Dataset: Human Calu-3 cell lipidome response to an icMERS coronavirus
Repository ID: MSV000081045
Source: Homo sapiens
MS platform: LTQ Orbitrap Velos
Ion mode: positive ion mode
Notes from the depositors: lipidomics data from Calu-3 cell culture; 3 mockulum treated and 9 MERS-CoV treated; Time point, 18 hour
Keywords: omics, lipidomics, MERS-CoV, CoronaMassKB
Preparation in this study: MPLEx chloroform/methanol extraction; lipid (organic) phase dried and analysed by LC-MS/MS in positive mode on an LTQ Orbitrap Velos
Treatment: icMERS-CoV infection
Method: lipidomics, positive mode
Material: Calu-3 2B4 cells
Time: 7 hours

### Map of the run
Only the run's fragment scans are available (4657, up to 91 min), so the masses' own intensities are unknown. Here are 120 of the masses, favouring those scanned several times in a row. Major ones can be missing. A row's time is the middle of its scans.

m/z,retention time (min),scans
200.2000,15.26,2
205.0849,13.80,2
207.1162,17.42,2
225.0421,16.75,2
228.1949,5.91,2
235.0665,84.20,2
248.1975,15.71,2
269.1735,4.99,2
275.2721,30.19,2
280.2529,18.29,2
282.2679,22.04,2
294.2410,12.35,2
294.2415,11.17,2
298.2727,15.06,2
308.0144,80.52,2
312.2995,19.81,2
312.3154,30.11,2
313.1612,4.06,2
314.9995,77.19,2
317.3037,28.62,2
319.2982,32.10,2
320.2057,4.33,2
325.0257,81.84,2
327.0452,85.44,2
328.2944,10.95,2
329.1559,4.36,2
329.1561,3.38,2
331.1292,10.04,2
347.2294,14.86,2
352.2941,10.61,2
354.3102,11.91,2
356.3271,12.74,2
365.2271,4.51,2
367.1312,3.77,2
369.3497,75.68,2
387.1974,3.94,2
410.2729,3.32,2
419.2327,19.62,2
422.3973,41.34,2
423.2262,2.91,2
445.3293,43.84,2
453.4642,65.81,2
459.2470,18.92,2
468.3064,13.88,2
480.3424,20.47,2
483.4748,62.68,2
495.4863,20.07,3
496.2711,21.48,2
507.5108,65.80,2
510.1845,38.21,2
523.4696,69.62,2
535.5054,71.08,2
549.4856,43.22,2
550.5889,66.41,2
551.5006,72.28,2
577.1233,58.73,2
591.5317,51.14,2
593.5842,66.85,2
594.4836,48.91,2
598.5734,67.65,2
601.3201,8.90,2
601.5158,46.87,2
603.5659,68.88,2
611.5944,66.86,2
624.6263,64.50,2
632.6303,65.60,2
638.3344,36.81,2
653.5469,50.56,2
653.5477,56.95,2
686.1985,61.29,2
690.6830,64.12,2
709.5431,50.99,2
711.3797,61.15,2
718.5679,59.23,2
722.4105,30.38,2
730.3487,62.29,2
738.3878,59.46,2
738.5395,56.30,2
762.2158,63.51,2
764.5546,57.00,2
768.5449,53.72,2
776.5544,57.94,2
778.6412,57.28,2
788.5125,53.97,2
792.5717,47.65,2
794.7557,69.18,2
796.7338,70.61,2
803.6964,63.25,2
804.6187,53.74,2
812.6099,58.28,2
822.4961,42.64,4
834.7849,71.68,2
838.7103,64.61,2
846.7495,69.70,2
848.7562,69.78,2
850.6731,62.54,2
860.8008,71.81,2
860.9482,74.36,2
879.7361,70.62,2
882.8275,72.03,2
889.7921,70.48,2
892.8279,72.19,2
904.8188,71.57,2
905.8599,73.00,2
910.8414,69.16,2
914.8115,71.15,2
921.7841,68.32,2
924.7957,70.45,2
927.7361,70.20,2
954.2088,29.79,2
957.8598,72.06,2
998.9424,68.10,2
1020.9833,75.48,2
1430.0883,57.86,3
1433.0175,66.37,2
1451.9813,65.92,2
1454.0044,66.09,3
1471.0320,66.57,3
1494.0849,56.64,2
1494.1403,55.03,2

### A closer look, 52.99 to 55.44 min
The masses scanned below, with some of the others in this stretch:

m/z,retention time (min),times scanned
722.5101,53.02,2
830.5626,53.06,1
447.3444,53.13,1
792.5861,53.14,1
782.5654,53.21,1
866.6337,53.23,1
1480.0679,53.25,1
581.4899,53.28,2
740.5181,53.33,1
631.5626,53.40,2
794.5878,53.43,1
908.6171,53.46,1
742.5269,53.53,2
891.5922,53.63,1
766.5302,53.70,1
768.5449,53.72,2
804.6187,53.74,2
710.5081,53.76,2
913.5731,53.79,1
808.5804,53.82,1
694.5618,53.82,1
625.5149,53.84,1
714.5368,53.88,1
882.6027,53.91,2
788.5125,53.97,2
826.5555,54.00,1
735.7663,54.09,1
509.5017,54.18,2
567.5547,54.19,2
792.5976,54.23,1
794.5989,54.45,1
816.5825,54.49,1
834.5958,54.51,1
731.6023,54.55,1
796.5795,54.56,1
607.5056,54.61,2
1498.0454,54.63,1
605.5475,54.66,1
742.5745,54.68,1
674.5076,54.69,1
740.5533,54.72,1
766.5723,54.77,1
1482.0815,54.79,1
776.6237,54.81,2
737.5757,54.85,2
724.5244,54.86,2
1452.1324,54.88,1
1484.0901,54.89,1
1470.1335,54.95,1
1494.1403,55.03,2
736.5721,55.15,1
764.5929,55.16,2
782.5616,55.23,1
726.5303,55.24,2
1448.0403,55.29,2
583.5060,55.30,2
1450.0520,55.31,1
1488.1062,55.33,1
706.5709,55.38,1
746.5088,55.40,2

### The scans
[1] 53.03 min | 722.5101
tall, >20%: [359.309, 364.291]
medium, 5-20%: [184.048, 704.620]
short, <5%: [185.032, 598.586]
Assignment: The ion is C41H73NO7P+. A better scan would help confirm this.

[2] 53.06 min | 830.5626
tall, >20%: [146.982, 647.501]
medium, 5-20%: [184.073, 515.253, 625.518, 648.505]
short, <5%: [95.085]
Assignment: C46H82NNaO8P+; most likely C46H82NO8P as [M+Na]+. No structure assigned. Estimated probability 0.74. Likely class: Glycerophospholipids.
Peaks:
95.085 C7H11+
146.982 C2H5NaO4P+
515.253 C27H41NaO6P+

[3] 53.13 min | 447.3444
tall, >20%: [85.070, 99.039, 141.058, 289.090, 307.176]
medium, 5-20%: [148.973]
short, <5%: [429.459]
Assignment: Tentative composition C28H47O4+. A better scan would help confirm this. Some main peaks are unassigned, so the spectrum may be mixed.

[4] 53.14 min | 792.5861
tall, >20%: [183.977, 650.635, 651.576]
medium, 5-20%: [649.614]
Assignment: Tentative composition C46H83NO7P+.

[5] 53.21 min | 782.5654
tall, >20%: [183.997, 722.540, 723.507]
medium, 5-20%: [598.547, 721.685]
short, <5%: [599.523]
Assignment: Tentative composition C44H81NO8P+. Some main peaks are unassigned, so the spectrum may be mixed.

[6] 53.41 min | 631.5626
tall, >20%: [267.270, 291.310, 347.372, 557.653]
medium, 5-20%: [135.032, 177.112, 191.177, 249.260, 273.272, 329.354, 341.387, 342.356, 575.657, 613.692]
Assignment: The ion is C41H75O4+. A better scan would help confirm this. Some main peaks are unassigned, so the spectrum may be mixed.

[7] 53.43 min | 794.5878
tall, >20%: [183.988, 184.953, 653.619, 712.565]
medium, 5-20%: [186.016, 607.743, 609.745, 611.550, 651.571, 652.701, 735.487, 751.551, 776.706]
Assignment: Tentative composition C42H85NO10P+. A better scan would help confirm this. Estimated probability 0.72.
Peaks:
186.016 C3H9NO6P+
611.550 C38H76O3P+
712.565 C41H79NO6P+

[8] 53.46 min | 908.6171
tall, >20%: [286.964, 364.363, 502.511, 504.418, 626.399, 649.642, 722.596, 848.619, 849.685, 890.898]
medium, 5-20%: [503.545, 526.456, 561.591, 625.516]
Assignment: Tentative composition C47H91NO13P+. A better scan would help confirm this.

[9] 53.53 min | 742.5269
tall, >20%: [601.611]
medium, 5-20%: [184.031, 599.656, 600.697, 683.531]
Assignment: Tentative composition C41H75NO8P+. The selected precursor is its M+2 isotope peak.

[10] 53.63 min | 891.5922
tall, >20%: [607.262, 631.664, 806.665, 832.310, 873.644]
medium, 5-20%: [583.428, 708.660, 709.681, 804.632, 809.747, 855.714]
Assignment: Tentative composition C47H88O13P+. Another ion of the same compound would help confirm this. Some main peaks are unassigned, so the spectrum may be mixed.

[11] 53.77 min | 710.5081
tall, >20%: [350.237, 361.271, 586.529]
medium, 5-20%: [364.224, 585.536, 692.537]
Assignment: The ion is C40H73NO7P+. Estimated probability 0.97. Likely class: Glycerophospholipids. A better scan would help confirm this.
Peaks:
364.224 C17H35NO5P+

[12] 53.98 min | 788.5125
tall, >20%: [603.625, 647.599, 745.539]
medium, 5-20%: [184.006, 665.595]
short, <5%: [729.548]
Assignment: Tentative composition C43H76NNaO8P+. A better scan would help confirm this. Some main peaks are unassigned, so the spectrum may be mixed.

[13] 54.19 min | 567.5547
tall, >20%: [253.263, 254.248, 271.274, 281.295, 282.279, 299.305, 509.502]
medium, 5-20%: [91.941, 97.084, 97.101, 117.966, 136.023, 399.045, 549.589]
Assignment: Likely inorganic or metal-containing ion. A better scan would help confirm this. Estimated probability 0.78.

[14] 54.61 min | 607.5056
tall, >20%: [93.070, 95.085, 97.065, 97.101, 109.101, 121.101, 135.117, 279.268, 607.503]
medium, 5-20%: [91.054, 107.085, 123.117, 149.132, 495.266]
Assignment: Tentative composition C41H67O3+.
Peaks:
91.054 C7H7+
93.070 C7H9+
95.085 C7H11+
97.065 C6H9O+
97.101 C7H13+
107.085 C8H11+
109.101 C8H13+
121.101 C9H13+
123.117 C9H15+
135.117 C10H15+
149.132 C11H17+
279.268 C19H35O+
607.503 precursor

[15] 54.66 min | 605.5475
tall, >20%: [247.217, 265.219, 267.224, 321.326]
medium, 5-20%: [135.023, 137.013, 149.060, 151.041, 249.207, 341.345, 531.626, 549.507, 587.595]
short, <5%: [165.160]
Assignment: The ion is C39H73O4+. A better scan would help confirm this.

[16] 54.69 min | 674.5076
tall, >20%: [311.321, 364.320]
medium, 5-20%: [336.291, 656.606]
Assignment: Probably PE 32:0, C37H74NO8P, as [M+H-H2O]+. A better scan would help confirm this. Estimated probability 0.70.
Peaks:
364.320 C23H42NO2+

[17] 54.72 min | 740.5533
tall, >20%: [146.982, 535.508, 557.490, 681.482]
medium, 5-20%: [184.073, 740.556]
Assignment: A weak lead: PC O-32:1, C40H80NO7P, [M+Na]+. Estimated probability 0.55.
Peaks:
146.982 C2H5NaO4P+
535.508 C35H67O3+
681.482 C37H71NaO7P+ (loss of C3H9N)
740.556 precursor

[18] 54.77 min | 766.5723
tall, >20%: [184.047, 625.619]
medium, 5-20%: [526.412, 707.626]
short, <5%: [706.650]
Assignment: Tentative composition C44H81NO7P+. Some main peaks are unassigned, so the spectrum may be mixed.

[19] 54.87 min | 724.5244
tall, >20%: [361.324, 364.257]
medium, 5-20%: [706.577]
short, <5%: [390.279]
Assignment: The ion is C41H75NO7P+. A better scan would help confirm this. Some main peaks are unassigned, so the spectrum may be mixed.

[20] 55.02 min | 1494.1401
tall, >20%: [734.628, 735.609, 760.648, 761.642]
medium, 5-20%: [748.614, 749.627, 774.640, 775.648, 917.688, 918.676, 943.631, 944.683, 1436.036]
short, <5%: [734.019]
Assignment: Tentative composition C80H164N2NaO16P2+. Another ion of the same compound would help confirm this. Some main peaks are unassigned, so the spectrum may be mixed.

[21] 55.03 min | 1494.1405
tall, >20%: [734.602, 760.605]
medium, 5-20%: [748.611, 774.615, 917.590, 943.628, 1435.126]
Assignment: Tentative composition C80H164N2NaO16P2+. Another ion of the same compound would help confirm this. Some main peaks are unassigned, so the spectrum may be mixed.

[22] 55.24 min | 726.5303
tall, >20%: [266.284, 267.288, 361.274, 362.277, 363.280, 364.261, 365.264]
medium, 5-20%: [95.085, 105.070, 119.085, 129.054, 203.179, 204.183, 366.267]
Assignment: Tentative composition C41H75NO7P+. Estimated probability 0.87. Likely class: Glycerophospholipids. The selected precursor is its M+2 isotope peak.

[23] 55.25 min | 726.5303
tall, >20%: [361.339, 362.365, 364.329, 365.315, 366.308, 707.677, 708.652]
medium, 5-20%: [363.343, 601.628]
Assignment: Tentative composition C41H75NO7P+. The selected precursor is its M+2 isotope peak.

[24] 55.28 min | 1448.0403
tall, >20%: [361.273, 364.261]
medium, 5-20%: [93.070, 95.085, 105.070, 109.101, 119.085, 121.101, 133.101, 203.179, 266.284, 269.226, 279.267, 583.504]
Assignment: A weak lead: PE O-36:5, C41H74NO7P, [2M+H]+. Another ion of the same compound would help confirm this. Estimated probability 0.52.
Peaks:
93.070 C7H9+
95.085 C7H11+
105.070 C8H9+
109.101 C8H13+
119.085 C9H11+
121.101 C9H13+
133.101 C10H13+
203.179 C15H23+
266.284 C18H36N+
279.267 C19H35O+
361.273 C23H37O3+
364.261 C18H39NO4P+

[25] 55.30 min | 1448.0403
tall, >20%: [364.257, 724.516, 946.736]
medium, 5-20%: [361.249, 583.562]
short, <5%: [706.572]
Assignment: The ion is C82H149N2O14P2+. Another ion of the same compound would help confirm this. Some main peaks are unassigned, so the spectrum may be mixed.

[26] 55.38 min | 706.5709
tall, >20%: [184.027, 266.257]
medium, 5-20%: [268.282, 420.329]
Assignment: Tentative composition C39H81NO7P+. A better scan would help confirm this. Estimated probability 0.70.
Peaks:
184.027 C8H9O3P+•

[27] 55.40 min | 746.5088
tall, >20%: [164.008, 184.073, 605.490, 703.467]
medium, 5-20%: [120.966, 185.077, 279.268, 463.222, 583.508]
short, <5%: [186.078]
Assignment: Tentative composition C41H74NNaO7P+. Estimated probability 0.72.
Peaks:
164.008 C2H8NNaO4P+
279.268 C19H35O+
463.222 C23H37NaO6P+
703.467 C39H69NaO7P+ (loss of C2H5N)

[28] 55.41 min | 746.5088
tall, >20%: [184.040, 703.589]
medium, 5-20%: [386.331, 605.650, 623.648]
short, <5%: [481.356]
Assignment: Tentative composition C43H73NO7P+. Some main peaks are unassigned, so the spectrum may be mixed.

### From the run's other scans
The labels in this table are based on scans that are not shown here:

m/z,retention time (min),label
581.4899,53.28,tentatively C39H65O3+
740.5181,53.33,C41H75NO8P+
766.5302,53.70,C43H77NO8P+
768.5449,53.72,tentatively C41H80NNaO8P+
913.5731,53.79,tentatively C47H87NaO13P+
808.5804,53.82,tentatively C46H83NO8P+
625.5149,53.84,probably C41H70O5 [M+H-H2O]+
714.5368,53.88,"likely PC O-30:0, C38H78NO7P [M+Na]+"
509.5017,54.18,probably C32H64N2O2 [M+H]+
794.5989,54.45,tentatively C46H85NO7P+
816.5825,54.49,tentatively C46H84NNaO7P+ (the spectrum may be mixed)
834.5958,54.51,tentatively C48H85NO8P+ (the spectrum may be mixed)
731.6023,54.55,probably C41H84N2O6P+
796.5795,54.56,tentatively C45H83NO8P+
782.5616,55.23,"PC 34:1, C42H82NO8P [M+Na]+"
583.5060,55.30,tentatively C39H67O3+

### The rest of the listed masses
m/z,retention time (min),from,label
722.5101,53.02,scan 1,probably C41H73NO7P+
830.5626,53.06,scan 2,probably C46H82NO8P [M+Na]+
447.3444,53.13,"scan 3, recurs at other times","tentatively C28H47O4+ (the spectrum may be mixed) (perhaps background, or a peak's tail)"
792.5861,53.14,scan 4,tentatively C46H83NO7P+
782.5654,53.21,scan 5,tentatively C44H81NO8P+ (the spectrum may be mixed)
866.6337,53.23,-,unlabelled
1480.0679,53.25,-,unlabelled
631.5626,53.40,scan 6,probably C41H75O4+ (the spectrum may be mixed)
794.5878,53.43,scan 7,tentatively C42H85NO10P+
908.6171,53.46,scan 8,tentatively C47H91NO13P+
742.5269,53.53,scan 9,perhaps an isotope peak of C41H75NO8P+
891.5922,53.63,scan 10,tentatively C47H88O13P+ (the spectrum may be mixed)
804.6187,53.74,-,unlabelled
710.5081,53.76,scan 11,probably C40H73NO7P+
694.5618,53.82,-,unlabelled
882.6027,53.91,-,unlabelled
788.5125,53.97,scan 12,tentatively C43H76NNaO8P+ (the spectrum may be mixed)
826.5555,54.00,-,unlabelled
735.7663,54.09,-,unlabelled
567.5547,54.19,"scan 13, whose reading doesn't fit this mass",unlabelled
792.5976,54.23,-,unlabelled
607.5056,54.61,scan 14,tentatively C41H67O3+
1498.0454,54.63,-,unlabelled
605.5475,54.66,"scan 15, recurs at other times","probably C39H73O4+ (perhaps background, or a peak's tail)"
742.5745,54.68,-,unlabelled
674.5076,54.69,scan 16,"likely PE 32:0, C37H74NO8P [M+H-H2O]+"
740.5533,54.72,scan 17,"tentatively PC O-32:1, C40H80NO7P [M+Na]+"
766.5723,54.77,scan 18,tentatively C44H81NO7P+ (the spectrum may be mixed)
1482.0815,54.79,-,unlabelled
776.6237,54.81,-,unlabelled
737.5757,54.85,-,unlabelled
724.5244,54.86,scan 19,probably C41H75NO7P+ (the spectrum may be mixed)
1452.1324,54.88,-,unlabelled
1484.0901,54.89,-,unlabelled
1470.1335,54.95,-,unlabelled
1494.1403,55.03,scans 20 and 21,tentatively C80H164N2NaO16P2+ (the spectrum may be mixed)
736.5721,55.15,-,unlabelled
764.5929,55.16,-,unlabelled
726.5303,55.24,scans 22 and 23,perhaps an isotope peak of C41H75NO7P+
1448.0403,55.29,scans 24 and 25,"tentatively PE O-36:5, C41H74NO7P [2M+H]+"
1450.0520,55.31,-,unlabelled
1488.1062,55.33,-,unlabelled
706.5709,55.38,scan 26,tentatively C39H81NO7P+
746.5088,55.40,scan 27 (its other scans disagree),tentatively C41H74NNaO7P+